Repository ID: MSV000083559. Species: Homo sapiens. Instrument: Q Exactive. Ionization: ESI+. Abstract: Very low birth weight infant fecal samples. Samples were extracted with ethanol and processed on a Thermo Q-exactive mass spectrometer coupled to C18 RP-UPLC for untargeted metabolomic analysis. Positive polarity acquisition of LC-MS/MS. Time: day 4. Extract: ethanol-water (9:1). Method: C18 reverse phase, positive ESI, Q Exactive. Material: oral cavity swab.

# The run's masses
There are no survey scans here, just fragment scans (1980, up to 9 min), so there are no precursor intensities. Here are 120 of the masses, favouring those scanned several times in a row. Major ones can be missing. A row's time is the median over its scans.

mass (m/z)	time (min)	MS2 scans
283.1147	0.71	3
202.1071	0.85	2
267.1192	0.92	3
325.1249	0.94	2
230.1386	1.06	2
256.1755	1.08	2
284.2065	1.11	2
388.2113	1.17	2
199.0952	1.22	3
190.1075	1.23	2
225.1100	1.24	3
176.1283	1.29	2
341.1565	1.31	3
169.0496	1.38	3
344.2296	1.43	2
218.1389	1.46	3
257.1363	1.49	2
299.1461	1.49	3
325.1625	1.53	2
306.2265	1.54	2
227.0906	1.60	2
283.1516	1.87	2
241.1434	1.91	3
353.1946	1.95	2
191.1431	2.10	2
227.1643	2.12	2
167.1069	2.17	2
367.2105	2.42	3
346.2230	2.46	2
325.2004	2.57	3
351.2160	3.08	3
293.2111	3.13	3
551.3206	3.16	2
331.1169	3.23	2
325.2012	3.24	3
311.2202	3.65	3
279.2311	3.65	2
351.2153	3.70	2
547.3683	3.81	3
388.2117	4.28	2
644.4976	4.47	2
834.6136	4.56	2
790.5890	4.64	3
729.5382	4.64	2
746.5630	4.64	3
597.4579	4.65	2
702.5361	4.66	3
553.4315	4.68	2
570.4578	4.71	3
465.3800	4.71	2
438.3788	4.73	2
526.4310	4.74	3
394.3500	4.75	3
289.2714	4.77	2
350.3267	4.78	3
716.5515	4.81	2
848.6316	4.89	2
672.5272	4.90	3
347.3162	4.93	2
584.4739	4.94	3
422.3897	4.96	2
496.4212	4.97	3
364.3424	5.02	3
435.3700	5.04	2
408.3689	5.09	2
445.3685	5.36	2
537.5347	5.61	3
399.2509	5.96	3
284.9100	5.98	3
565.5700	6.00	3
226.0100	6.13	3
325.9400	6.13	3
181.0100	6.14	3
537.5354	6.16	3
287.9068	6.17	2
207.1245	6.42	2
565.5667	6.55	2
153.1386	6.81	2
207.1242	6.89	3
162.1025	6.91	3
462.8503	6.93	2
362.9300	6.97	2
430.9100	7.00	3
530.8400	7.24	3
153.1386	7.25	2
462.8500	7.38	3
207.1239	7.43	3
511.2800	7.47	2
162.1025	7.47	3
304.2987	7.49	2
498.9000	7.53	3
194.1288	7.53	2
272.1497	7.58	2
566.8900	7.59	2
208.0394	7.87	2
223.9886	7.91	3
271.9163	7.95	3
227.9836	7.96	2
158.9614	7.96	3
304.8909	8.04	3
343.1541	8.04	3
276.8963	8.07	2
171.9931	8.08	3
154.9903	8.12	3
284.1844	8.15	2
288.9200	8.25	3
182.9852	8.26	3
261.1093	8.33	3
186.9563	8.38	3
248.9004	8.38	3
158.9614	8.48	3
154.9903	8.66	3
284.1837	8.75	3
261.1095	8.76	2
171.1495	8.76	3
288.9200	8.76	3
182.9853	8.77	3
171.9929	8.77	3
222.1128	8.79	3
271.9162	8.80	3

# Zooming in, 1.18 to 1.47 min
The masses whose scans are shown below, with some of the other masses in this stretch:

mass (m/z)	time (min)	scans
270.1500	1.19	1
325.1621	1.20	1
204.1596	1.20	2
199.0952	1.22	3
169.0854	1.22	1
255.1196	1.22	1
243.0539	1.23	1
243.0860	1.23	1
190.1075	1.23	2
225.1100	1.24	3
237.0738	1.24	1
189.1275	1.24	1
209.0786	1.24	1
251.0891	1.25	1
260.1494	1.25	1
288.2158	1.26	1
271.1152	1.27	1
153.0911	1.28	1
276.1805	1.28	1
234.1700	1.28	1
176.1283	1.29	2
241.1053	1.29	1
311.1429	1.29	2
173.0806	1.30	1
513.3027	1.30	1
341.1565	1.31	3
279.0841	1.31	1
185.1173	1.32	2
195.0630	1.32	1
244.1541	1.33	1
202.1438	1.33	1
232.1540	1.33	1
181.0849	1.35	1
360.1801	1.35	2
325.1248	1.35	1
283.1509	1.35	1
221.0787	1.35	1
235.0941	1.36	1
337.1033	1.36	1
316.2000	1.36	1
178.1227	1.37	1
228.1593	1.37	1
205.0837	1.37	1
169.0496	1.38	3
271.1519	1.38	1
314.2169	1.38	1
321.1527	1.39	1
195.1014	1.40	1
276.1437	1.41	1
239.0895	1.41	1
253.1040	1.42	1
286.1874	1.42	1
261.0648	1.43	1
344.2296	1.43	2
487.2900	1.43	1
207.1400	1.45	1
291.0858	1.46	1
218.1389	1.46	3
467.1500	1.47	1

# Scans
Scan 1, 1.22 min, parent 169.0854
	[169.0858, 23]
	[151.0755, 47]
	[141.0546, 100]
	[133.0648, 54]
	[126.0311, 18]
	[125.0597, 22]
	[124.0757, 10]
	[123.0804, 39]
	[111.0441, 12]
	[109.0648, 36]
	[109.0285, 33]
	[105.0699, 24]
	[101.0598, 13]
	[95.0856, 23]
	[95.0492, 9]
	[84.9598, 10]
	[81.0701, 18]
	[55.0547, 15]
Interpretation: Ion formula C9H13O3+; adduct and structure open. (p = 1.00).
Annotated peaks: 55.0547 C4H7+ (loss of C5H6O3); 81.0701 C6H9+ (loss of C3H4O3); 95.0492 C6H7O+ (loss of C3H6O2); 95.0856 C7H11+ (loss of C2H2O3); 101.0598 C5H9O2+ (loss of C4H4O); 105.0699 C8H9+ (loss of CH2O2 + H2O); 109.0285 C6H5O2+ (loss of C3H8O); 109.0648 C7H9O+ (loss of C2H4O2); 111.0441 C6H7O2+ (loss of C3H6O); 123.0804 C8H11O+ (loss of CH2O2); 125.0597 C7H9O2+ (loss of C2H4O); 126.0311 C6H6O3+•; 133.0648 C9H9O+ (loss of 2 H2O); 141.0546 C7H9O3+ (loss of C2H4); 151.0755 C9H11O2+ (loss of H2O); 169.0858 C9H13O3+ (precursor)

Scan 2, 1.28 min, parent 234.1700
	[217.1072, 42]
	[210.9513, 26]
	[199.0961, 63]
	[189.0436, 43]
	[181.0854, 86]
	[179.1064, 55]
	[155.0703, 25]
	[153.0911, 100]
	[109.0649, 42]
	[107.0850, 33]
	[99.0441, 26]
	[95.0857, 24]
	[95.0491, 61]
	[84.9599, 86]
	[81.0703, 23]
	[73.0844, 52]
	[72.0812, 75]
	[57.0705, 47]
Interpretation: Ion formula C11H24NO4+; adduct and structure open. (p = 0.96).
Annotated peaks: 57.0705 C4H9+ (loss of C7H15NO4); 81.0703 C6H9+; 95.0491 C6H7O+; 95.0857 C7H11+; 99.0441 C5H7O2+; 107.0850 C8H11+; 109.0649 C7H9O+; 153.0911 C9H13O2+

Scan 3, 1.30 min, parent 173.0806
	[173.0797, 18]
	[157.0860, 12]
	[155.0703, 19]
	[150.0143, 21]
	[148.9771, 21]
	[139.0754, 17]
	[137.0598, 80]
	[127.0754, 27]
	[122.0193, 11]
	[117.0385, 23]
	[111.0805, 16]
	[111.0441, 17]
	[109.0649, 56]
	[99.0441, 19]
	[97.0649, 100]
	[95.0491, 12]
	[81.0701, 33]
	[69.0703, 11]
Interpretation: Ion formula C8H13O4+; adduct and structure open. (p = 0.99).
Annotated peaks: 69.0703 C5H9+ (loss of C3H4O4); 81.0701 C6H9+ (loss of C2H4O4); 95.0491 C6H7O+ (loss of C2H6O3); 97.0649 C6H9O+ (loss of C2H4O3); 99.0441 C5H7O2+ (loss of C3H6O2); 109.0649 C7H9O+ (loss of CH2O2 + H2O); 111.0441 C6H7O2+ (loss of C2H6O2); 111.0805 C7H11O+ (loss of CH2O3); 127.0754 C7H11O2+ (loss of CH2O2); 137.0598 C8H9O2+ (loss of 2 H2O); 155.0703 C8H11O3+ (loss of H2O); 173.0797 C8H13O4+ (precursor)

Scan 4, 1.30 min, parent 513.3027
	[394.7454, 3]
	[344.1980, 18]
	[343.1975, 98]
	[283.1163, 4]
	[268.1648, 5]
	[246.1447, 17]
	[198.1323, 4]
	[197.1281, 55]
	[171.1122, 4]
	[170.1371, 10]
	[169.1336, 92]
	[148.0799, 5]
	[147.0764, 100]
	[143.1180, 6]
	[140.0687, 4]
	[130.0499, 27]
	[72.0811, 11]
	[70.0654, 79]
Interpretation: Likely formula C23H40N6O7 ([M+H]+, ion C23H41N6O7+). (p = 0.99). Class: Polypeptides.
Ranked candidates for C23H40N6O7 [M+H]+: CC(N)C(=O)NC(C(=O)N1CCCC1C(=O)NC(C(=O)NC(CCC(N)=O)C(=O)O)C(C)C)C(C)C (in silico) 0.22; not listed 0.78
Annotated peaks: 70.0654 C4H8N+; 72.0811 C4H10N+; 130.0499 C5H8NO3+; 143.1180 C7H15N2O+; 147.0764 C5H11N2O3+; 169.1336 C9H17N2O+; 197.1281 C10H17N2O2+; 246.1447 C10H20N3O4+; 268.1648 C13H22N3O3+; 343.1975 C15H27N4O5+ (loss of C8H14N2O2)

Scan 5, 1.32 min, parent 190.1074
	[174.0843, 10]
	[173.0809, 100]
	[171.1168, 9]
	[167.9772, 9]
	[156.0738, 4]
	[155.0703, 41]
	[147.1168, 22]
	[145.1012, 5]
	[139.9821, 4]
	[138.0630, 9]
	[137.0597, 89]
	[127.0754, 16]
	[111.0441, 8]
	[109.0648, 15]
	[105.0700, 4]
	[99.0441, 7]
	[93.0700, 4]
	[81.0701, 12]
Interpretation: Likely formula C8H12O4 ([M+NH4]+, ion C8H16NO4+). (p = 0.94).
Annotated peaks: 81.0701 C6H9+ (loss of C2H7NO4); 93.0700 C7H9+; 99.0441 C5H7O2+ (loss of C3H9NO2); 109.0648 C7H9O+; 111.0441 C6H7O2+; 127.0754 C7H11O2+ (loss of CH5NO2); 137.0597 C8H9O2+ (loss of 2 H2O + NH3); 155.0703 C8H11O3+ (loss of H2O + NH3); 173.0809 C8H13O4+ (loss of NH3)

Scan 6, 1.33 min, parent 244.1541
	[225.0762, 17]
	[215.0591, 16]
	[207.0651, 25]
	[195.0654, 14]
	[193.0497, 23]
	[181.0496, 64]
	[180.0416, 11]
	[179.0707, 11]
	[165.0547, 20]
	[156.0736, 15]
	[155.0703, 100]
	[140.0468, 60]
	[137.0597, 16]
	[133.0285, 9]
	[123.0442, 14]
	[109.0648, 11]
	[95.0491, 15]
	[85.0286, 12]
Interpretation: Likely formula C12H18O4 ([M+NH4]+, ion C12H22NO4+). Much of the strong signal is not assigned to this ion.

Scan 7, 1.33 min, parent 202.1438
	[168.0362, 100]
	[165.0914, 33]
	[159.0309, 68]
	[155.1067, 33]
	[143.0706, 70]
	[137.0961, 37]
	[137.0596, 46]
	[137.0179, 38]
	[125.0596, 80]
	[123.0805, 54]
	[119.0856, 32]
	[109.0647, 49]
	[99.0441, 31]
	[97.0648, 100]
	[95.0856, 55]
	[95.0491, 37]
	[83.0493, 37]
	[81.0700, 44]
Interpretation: Likely formula C10H16O3 ([M+NH4]+, ion C10H20NO3+). (p = 0.80).
Annotated peaks: 81.0700 C6H9+ (loss of C4H11NO3); 83.0493 C5H7O+ (loss of C5H13NO2); 95.0491 C6H7O+; 95.0856 C7H11+ (loss of C3H9NO3); 97.0648 C6H9O+ (loss of C4H11NO2); 99.0441 C5H7O2+ (loss of C5H13NO); 109.0647 C7H9O+; 119.0856 C9H11+; 123.0805 C8H11O+; 125.0596 C7H9O2+; 137.0961 C9H13O+; 143.0706 C7H11O3+ (loss of C3H9N); 155.1067 C9H15O2+ (loss of CH5NO)

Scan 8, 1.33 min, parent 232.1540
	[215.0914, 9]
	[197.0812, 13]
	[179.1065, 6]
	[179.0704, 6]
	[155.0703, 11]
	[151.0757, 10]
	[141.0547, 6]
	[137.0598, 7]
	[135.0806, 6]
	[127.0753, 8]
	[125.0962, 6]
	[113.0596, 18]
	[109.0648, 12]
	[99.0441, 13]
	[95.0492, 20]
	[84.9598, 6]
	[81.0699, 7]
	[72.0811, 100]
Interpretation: Ion formula C11H22NO4+; adduct and structure open. (p = 0.90).
Annotated peaks: 81.0699 C6H9+ (loss of C5H13NO4); 95.0492 C6H7O+; 99.0441 C5H7O2+ (loss of C6H15NO2); 109.0648 C7H9O+; 113.0596 C6H9O2+ (loss of C5H13NO2); 125.0962 C8H13O+ (loss of C3H9NO3); 127.0753 C7H11O2+ (loss of C4H11NO2); 135.0806 C9H11O+; 137.0598 C8H9O2+; 151.0757 C9H11O2+; 155.0703 C8H11O3+; 179.1065 C11H15O2+ (loss of 2 H2O + NH3)

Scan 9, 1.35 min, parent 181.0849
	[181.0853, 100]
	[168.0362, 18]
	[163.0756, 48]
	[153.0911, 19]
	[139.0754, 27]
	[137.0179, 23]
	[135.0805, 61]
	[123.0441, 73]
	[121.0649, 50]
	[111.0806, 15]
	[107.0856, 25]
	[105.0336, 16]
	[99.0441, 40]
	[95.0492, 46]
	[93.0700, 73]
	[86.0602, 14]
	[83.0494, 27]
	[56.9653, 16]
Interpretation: Ion formula C10H13O3+; adduct and structure open. (p = 1.00).
Annotated peaks: 83.0494 C5H7O+ (loss of C5H6O2); 93.0700 C7H9+ (loss of C3H4O3); 95.0492 C6H7O+ (loss of C4H6O2); 99.0441 C5H7O2+ (loss of C5H6O); 105.0336 C7H5O+ (loss of C3H8O2); 107.0856 C8H11+ (loss of C2H2O3); 111.0806 C7H11O+ (loss of C3H2O2); 121.0649 C8H9O+ (loss of C2H4O2); 123.0441 C7H7O2+ (loss of C3H6O); 135.0805 C9H11O+ (loss of CH2O2); 139.0754 C8H11O2+ (loss of C2H2O); 153.0911 C9H13O2+ (loss of CO); 163.0756 C10H11O2+ (loss of H2O); 181.0853 C10H13O3+ (precursor)

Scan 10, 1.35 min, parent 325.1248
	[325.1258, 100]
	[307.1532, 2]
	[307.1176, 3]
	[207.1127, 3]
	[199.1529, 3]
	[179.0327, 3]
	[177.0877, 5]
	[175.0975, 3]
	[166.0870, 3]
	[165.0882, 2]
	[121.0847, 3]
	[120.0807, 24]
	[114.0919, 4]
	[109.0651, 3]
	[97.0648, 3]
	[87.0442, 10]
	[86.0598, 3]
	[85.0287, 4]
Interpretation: Fragments with one fitting formula: 120.0807 C8H10N+, 114.0919 C6H12NO+, 109.0651 C7H9O+, 87.0442 C4H7O2+, 86.0598 C4H8NO+, 85.0287 C4H5O2+.

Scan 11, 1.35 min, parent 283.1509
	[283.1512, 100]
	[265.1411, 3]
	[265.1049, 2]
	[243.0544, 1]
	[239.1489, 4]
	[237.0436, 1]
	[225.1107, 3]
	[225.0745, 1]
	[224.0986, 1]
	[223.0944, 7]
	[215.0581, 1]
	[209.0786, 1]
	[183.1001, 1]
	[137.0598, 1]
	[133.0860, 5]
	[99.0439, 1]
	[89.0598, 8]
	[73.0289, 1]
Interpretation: Tentative composition C13H24NaO5+. A better scan would help confirm this. (p = 0.85).
Annotated peaks: 73.0289 C3H5O2+; 89.0598 C4H9O2+ (loss of C9H15NaO3); 99.0439 C5H7O2+ (loss of C8H17NaO3); 133.0860 C6H13O3+ (loss of C7H11NaO2); 137.0598 C8H9O2+; 183.1001 C8H16NaO3+ (loss of C5H8O2); 209.0786 C9H14NaO4+ (loss of C4H10O); 223.0944 C10H16NaO4+ (loss of C3H8O); 225.0745 C9H14NaO5+ (loss of C4H10); 225.1107 C10H18NaO4+ (loss of C3H6O); 265.1411 C13H22NaO4+ (loss of H2O); 283.1512 C13H24NaO5+ (precursor)

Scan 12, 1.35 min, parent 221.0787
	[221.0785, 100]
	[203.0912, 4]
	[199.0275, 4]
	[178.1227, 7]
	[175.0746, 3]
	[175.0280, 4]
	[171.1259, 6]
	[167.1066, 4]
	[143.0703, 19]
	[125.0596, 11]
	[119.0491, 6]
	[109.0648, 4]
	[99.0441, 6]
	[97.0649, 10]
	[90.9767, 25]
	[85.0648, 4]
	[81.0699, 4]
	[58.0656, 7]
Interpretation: Likely formula C10H14O4 ([M+Na]+, ion C10H14NaO4+). A better scan would help confirm this. (p = 0.70).
Ranked candidates for C10H14O4 [M+Na]+: Guaifenesin, COc1ccccc1OCC(O)CO 0.14; not listed 0.86
Annotated peaks: 81.0699 C6H9+ (loss of C4H5NaO4); 85.0648 C5H9O+ (loss of C5H5NaO3); 97.0649 C6H9O+ (loss of C4H5NaO3); 99.0441 C5H7O2+ (loss of C5H7NaO2); 109.0648 C7H9O+ (loss of C3H5NaO3); 119.0491 C8H7O+; 125.0596 C7H9O2+ (loss of C3H5NaO2); 143.0703 C7H11O3+ (loss of C3H3NaO); 221.0785 C10H14NaO4+ (precursor)

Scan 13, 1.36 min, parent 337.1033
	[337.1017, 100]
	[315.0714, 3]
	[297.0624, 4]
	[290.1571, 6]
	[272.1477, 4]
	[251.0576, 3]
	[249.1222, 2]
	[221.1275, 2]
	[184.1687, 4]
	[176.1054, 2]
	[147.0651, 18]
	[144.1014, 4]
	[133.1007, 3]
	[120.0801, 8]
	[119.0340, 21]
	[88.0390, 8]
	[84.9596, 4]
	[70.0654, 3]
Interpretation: Tentative formulas, best first: C15H17N2O7+ 0.28. Fragments with one fitting formula: 133.1007 C10H13+, 120.0801 C8H10N+, 88.0390 C3H6NO2+, 70.0654 C4H8N+.

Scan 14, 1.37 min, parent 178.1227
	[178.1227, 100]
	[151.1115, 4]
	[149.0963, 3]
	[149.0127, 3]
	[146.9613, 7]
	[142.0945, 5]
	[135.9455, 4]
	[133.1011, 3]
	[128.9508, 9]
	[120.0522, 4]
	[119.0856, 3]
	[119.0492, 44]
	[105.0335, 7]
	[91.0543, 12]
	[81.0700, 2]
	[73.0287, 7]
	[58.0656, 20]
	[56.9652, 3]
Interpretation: Likely formula C11H16NO ([M]+, ion C11H16NO+). (p = 0.81).
Ranked candidates for C11H16NO [M]+: trimethyl(phenacyl)azanium, C[N+](C)(C)CC(=O)c1ccccc1 0.51; not listed 0.49
Annotated peaks: 58.0656 C3H8N+ (loss of C8H8O); 81.0700 C6H9+ (loss of C5H7NO); 91.0543 C7H7+ (loss of C4H9NO); 105.0335 C7H5O+ (loss of C4H11N); 119.0492 C8H7O+ (loss of C3H9N); 119.0856 C9H11+ (loss of C2H5NO); 133.1011 C10H13+ (loss of CH3NO); 149.0963 C10H13O+ (loss of CH3N); 151.1115 C10H15O+ (loss of HCN); 178.1227 C11H16NO+ (precursor)

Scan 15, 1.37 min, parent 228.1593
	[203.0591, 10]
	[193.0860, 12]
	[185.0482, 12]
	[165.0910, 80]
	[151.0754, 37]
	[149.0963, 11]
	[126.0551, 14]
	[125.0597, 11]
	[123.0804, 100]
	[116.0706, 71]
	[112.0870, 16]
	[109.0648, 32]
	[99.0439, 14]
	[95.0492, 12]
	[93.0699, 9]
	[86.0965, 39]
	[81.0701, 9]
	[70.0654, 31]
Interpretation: Ion formula C12H22NO3+; adduct and structure open. (p = 1.00).
Annotated peaks: 81.0701 C6H9+ (loss of C6H13NO3); 93.0699 C7H9+ (loss of C5H13NO3); 95.0492 C6H7O+ (loss of C6H15NO2); 99.0439 C5H7O2+ (loss of C7H15NO); 109.0648 C7H9O+ (loss of C5H13NO2); 123.0804 C8H11O+ (loss of C4H11NO2); 125.0597 C7H9O2+ (loss of C5H13NO); 149.0963 C10H13O+; 151.0754 C9H11O2+; 165.0910 C10H13O2+

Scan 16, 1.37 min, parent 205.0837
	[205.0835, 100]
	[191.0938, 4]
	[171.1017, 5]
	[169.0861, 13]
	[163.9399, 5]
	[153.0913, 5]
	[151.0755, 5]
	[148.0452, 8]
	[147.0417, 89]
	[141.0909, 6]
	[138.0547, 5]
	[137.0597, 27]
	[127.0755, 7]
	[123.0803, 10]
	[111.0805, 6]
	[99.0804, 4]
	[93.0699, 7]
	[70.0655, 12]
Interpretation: Fragments with one fitting formula: 93.0699 C7H9+, 70.0655 C4H8N+.

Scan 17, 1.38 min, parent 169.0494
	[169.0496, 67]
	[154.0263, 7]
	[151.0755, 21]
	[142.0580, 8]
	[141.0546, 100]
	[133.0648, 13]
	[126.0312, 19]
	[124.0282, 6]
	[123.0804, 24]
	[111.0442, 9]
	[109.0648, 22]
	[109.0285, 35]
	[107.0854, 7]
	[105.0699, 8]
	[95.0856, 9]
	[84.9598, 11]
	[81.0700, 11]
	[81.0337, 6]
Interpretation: Likely formula C8H8O4 ([M+H]+, ion C8H9O4+). (p = 0.96).
Ranked candidates for C8H8O4 [M+H]+: 2,6-Dimethoxyquinone, COC1=CC(=O)C=C(OC)C1=O 0.18; 2,5-Dimethoxy-1,4-benzoquinone, COC1=CC(=O)C(OC)=CC1=O 0.14; 4,5-dimethoxycyclohexa-3,5-diene-1,2-dione, COC1=CC(=O)C(=O)C=C1OC 0.05; 3,5-dimethoxycyclohexa-3,5-diene-1,2-dione, COC1=CC(=O)C(=O)C(OC)=C1 0.04; not listed 0.59
Annotated peaks: 81.0337 C5H5O+ (loss of C3H4O3); 81.0700 C6H9+ (loss of C2O4); 109.0285 C6H5O2+ (loss of C2H4O2); 111.0442 C6H7O2+ (loss of C2H2O2); 126.0312 C6H6O3+•; 141.0546 C7H9O3+ (loss of CO); 169.0496 C8H9O4+ (precursor)

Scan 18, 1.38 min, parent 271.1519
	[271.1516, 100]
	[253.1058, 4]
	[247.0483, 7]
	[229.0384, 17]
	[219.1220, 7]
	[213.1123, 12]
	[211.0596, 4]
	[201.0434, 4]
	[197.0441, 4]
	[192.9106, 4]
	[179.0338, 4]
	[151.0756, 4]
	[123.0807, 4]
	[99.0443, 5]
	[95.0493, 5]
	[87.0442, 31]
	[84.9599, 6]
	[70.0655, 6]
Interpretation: Fragments with one fitting formula: 87.0442 C4H7O2+, 70.0655 C4H8N+.

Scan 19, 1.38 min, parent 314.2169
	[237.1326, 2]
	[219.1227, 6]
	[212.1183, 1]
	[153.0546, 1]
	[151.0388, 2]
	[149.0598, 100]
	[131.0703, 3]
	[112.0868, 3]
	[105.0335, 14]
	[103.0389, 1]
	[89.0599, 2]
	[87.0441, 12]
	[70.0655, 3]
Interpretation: Tentative composition C13H32NO7+. A better scan would help confirm this. (p = 0.68).
Ranked candidates for C13H28O7 [M+NH4]+: hexaethylene glycol monomethyl ether, COCCOCCOCCOCCOCCOCCO 0.29; not listed 0.71
Annotated peaks: 87.0441 C4H7O2+; 105.0335 C7H5O+; 149.0598 C9H9O2+; 219.1227 C10H19O5+

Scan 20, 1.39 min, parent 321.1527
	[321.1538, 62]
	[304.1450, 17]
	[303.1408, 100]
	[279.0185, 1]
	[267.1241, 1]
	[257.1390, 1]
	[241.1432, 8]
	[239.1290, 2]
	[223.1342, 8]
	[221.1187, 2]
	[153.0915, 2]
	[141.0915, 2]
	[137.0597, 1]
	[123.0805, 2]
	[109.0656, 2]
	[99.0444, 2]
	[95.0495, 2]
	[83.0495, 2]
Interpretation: Tentative formulas, best first: C18H25O3S+ 0.10.

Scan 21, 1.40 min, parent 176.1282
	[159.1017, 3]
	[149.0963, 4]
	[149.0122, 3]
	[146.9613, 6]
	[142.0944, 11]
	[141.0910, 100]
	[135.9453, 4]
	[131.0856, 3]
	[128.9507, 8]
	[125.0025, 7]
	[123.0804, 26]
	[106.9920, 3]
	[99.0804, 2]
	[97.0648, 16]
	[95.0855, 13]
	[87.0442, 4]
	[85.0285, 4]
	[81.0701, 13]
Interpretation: Likely formula C8H14O3 ([M+NH4]+, ion C8H18NO3+). (p = 0.94).
Ranked candidates for C8H14O3 [M+NH4]+: 5-ethyl-5-[(1R)-1-hydroxyethyl]oxolan-2-one, CCC1(C(C)O)CCC(=O)O1 0.05; 4-ethyl-5-oxohexanoic acid, CCC(CCC(=O)O)C(C)=O 0.05; 6-(1-hydroxyethyl)-5-methyloxan-2-one, CC(O)C1OC(=O)CCC1C 0.04; not listed 0.86
Annotated peaks: 81.0701 C6H9+; 95.0855 C7H11+; 97.0648 C6H9O+; 123.0804 C8H11O+ (loss of 2 H2O + NH3); 141.0910 C8H13O2+ (loss of H2O + NH3)

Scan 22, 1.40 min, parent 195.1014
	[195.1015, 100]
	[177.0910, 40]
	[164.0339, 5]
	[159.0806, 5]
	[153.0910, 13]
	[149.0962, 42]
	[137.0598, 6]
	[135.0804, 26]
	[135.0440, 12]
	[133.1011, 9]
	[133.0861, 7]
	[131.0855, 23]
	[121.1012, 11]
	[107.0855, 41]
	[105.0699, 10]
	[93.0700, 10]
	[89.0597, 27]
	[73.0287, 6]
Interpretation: Ion formula C11H15O3+; adduct and structure open. (p = 1.00).
Annotated peaks: 73.0287 C3H5O2+ (loss of C8H10O); 93.0700 C7H9+ (loss of C4H6O3); 105.0699 C8H9+ (loss of C3H6O3); 107.0855 C8H11+ (loss of C3H4O3); 121.1012 C9H13+ (loss of C2H2O3); 131.0855 C10H11+ (loss of CH2O2 + H2O); 133.1011 C10H13+ (loss of CH2O3); 135.0440 C8H7O2+ (loss of C3H8O); 135.0804 C9H11O+ (loss of C2H4O2); 137.0598 C8H9O2+ (loss of C3H6O); 149.0962 C10H13O+ (loss of CH2O2); 153.0910 C9H13O2+ (loss of C2H2O); 159.0806 C11H11O+ (loss of 2 H2O); 177.0910 C11H13O2+ (loss of H2O); 195.1015 C11H15O3+ (precursor)

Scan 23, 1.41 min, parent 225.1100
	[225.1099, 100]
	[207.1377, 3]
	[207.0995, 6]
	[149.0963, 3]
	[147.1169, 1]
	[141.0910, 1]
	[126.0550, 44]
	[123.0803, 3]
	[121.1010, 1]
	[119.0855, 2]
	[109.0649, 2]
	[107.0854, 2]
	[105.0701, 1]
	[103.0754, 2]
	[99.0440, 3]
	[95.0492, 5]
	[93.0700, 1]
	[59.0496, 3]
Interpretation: Tentative composition C10H18NaO4+. A better scan would help confirm this.

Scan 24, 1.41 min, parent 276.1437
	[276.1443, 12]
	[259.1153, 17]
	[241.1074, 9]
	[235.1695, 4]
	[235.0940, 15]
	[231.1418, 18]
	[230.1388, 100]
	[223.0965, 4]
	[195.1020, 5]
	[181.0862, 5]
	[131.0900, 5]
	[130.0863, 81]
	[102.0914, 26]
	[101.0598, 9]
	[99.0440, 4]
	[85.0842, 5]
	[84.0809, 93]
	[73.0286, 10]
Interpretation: Likely formula C12H21NO6 ([M+H]+, ion C12H22NO6+). (p = 0.86). Class: Carboxylic acids and derivatives.
Annotated peaks: 73.0286 C3H5O2+; 84.0809 C5H10N+ (loss of C7H12O6); 101.0598 C5H9O2+ (loss of C7H13NO4); 102.0914 C5H12NO+ (loss of C7H10O5); 130.0863 C6H12NO2+ (loss of C6H10O4); 181.0862 C10H13O3+; 195.1020 C11H15O3+; 223.0965 C12H15O4+ (loss of 2 H2O + NH3); 230.1388 C11H20NO4+ (loss of CH2O2); 241.1074 C12H17O5+ (loss of H2O + NH3); 276.1443 C12H22NO6+ (precursor)

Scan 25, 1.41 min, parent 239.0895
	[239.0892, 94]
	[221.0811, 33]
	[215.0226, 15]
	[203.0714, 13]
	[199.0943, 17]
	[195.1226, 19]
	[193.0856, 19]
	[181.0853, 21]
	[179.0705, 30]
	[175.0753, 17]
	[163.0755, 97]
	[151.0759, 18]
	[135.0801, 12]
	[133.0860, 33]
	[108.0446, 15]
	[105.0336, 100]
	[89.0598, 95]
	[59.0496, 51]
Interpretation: Tentative composition C10H16NaO5+. Another ion of the same compound would help confirm this. (p = 0.89).
Annotated peaks: 59.0496 C3H7O+ (loss of C7H9NaO4); 89.0598 C4H9O2+ (loss of C6H7NaO3); 105.0336 C7H5O+; 133.0860 C6H13O3+ (loss of C4H3NaO2); 135.0801 C9H11O+; 151.0759 C9H11O2+; 163.0755 C10H11O2+; 179.0705 C10H11O3+; 181.0853 C10H13O3+; 239.0892 C10H16NaO5+ (precursor)

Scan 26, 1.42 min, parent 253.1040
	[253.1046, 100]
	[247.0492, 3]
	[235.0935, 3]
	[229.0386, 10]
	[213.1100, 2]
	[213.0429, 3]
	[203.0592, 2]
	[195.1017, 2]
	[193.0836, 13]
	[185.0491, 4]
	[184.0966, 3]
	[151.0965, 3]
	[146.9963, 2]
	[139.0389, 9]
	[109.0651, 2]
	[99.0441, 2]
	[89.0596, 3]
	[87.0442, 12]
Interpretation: Likely formula C11H18O5 ([M+Na]+, ion C11H18NaO5+). A better scan would help confirm this. (p = 0.89).
Annotated peaks: 87.0442 C4H7O2+ (loss of C7H11NaO3); 89.0596 C4H9O2+ (loss of C7H9NaO3); 99.0441 C5H7O2+ (loss of C6H11NaO3); 109.0651 C7H9O+ (loss of C4H9NaO4); 139.0389 C7H7O3+; 151.0965 C6H15O4+ (loss of C5H3NaO); 193.0836 C9H14NaO3+ (loss of C2H4O2); 195.1017 C11H15O3+; 235.0935 C11H16NaO4+ (loss of H2O); 253.1046 C11H18NaO5+ (precursor)

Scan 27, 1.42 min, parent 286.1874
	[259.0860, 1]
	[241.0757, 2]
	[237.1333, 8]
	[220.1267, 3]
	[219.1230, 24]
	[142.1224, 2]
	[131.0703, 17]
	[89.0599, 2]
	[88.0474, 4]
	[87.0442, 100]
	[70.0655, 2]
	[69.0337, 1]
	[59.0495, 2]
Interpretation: Tentative composition C11H28NO7+. A better scan would help confirm this. (p = 0.65).
Ranked candidates for C11H24O7 [M+NH4]+: COC(O)COCCOCCOCCOCCO 0.10; not listed 0.90
Annotated peaks: 87.0442 C4H7O2+; 131.0703 C6H11O3+; 219.1230 C10H19O5+; 237.1333 C10H21O6+

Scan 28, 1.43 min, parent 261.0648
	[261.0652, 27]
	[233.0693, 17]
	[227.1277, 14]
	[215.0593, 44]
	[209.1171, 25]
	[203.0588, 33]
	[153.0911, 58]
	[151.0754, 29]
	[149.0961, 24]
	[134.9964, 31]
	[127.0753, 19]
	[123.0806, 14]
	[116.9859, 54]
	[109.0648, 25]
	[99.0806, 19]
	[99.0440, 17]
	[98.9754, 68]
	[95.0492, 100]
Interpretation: Reads as calcium adduct ion (CaC9H17O6+). (p = 0.55)

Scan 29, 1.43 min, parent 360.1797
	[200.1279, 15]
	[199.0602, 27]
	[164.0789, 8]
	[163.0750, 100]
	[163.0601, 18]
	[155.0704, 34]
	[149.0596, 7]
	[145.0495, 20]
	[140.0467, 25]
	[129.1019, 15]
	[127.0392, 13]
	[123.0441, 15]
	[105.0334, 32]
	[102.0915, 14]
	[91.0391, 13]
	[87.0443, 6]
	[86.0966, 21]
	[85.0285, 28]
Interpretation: Tentative composition C20H26NO5+. (p = 0.59).
Ranked candidates for C20H22O5 [M+NH4]+: Di(propylene glycol) dibenzoate, CC(COCC(C)OC(=O)c1ccccc1)OC(=O)c1ccccc1 0.15; not listed 0.85
Annotated peaks: 85.0285 C4H5O2+; 86.0966 C5H12N+; 87.0443 C4H7O2+; 91.0391 C3H7O3+; 102.0915 C5H12NO+; 105.0334 C7H5O+; 123.0441 C7H7O2+; 127.0392 C6H7O3+; 140.0467 C7H8O3+•; 145.0495 C6H9O4+; 149.0596 C9H9O2+; 155.0704 C8H11O3+; 163.0601 C6H11O5+ (loss of C14H15N); 163.0750 C10H11O2+ (loss of C10H15NO3); 199.0602 C9H11O5+ (loss of C11H15N); 200.1279 C10H18NO3+ (loss of C10H8O2)

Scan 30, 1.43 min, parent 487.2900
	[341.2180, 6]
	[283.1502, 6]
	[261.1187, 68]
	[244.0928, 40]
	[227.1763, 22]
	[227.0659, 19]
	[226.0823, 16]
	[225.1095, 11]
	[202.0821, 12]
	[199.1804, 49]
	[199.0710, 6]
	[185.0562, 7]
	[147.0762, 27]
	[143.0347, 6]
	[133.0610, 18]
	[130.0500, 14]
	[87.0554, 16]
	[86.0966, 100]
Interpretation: Fragments with one fitting formula: 147.0762 C5H11N2O3+, 130.0500 C5H8NO3+, 87.0554 C3H7N2O+, 86.0966 C5H12N+.

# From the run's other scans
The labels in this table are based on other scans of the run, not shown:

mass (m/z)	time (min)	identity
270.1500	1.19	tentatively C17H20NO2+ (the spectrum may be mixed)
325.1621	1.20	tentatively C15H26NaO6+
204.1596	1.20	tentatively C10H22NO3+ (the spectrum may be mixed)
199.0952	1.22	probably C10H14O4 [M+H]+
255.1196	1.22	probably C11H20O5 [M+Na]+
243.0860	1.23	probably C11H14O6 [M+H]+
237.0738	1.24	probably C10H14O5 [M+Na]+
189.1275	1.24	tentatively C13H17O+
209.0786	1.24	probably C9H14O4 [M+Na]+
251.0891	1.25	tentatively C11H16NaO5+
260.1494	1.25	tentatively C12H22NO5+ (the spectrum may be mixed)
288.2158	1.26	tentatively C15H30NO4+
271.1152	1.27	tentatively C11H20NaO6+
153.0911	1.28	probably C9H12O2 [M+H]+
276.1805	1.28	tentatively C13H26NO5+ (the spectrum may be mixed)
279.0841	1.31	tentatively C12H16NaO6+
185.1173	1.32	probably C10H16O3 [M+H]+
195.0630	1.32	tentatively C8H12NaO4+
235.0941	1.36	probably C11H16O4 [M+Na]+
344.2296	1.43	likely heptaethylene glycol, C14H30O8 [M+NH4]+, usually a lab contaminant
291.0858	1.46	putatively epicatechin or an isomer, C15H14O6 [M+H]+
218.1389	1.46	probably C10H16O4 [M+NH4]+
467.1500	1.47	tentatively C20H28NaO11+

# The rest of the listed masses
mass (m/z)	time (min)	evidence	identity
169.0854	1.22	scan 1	C9H13O3+
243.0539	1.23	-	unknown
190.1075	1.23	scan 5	probably C8H12O4 [M+NH4]+
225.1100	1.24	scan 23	tentatively C10H18NaO4+
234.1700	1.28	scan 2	C11H24NO4+
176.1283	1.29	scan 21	probably C8H14O3 [M+NH4]+
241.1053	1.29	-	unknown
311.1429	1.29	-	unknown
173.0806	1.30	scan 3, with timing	probably [M+H]+ of the molecule that gives 190.1075 (C8H12O4)
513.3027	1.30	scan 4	probably C23H40N6O7 [M+H]+
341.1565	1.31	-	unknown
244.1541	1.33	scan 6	probably C12H18O4 [M+NH4]+ (the spectrum may be mixed)
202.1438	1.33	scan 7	probably C10H16O3 [M+NH4]+
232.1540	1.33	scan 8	C11H22NO4+
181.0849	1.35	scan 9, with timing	C10H13O3+, though it may just be [M+Na]+ of the molecule that gives 176.1283 (C8H14O3)
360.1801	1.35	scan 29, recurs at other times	tentatively C20H26NO5+ (perhaps background, or a peak's tail)
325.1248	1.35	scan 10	unknown
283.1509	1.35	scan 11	tentatively C13H24NaO5+
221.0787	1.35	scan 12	probably C10H14O4 [M+Na]+
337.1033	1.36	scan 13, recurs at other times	unknown (perhaps background, or a peak's tail)
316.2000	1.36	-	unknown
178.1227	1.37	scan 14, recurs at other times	probably C11H16NO [M]+ (perhaps background, or a peak's tail)
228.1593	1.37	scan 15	C12H22NO3+
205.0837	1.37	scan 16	unknown
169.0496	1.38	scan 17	probably C8H8O4 [M+H]+
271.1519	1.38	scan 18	unknown
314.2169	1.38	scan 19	tentatively C13H32NO7+
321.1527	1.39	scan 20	unknown
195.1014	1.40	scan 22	C11H15O3+
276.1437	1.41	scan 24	probably C12H21NO6 [M+H]+
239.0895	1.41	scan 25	tentatively C10H16NaO5+
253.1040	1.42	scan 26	probably C11H18O5 [M+Na]+
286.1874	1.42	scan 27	tentatively C11H28NO7+
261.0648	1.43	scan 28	probably a calcium adduct ion
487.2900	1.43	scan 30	unknown
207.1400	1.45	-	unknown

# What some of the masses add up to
- At 1.23 min, 2 masses probably come from one molecule, C8H12O4: 190.1075 [M+NH4]+ and 173.0806 [M+H]+.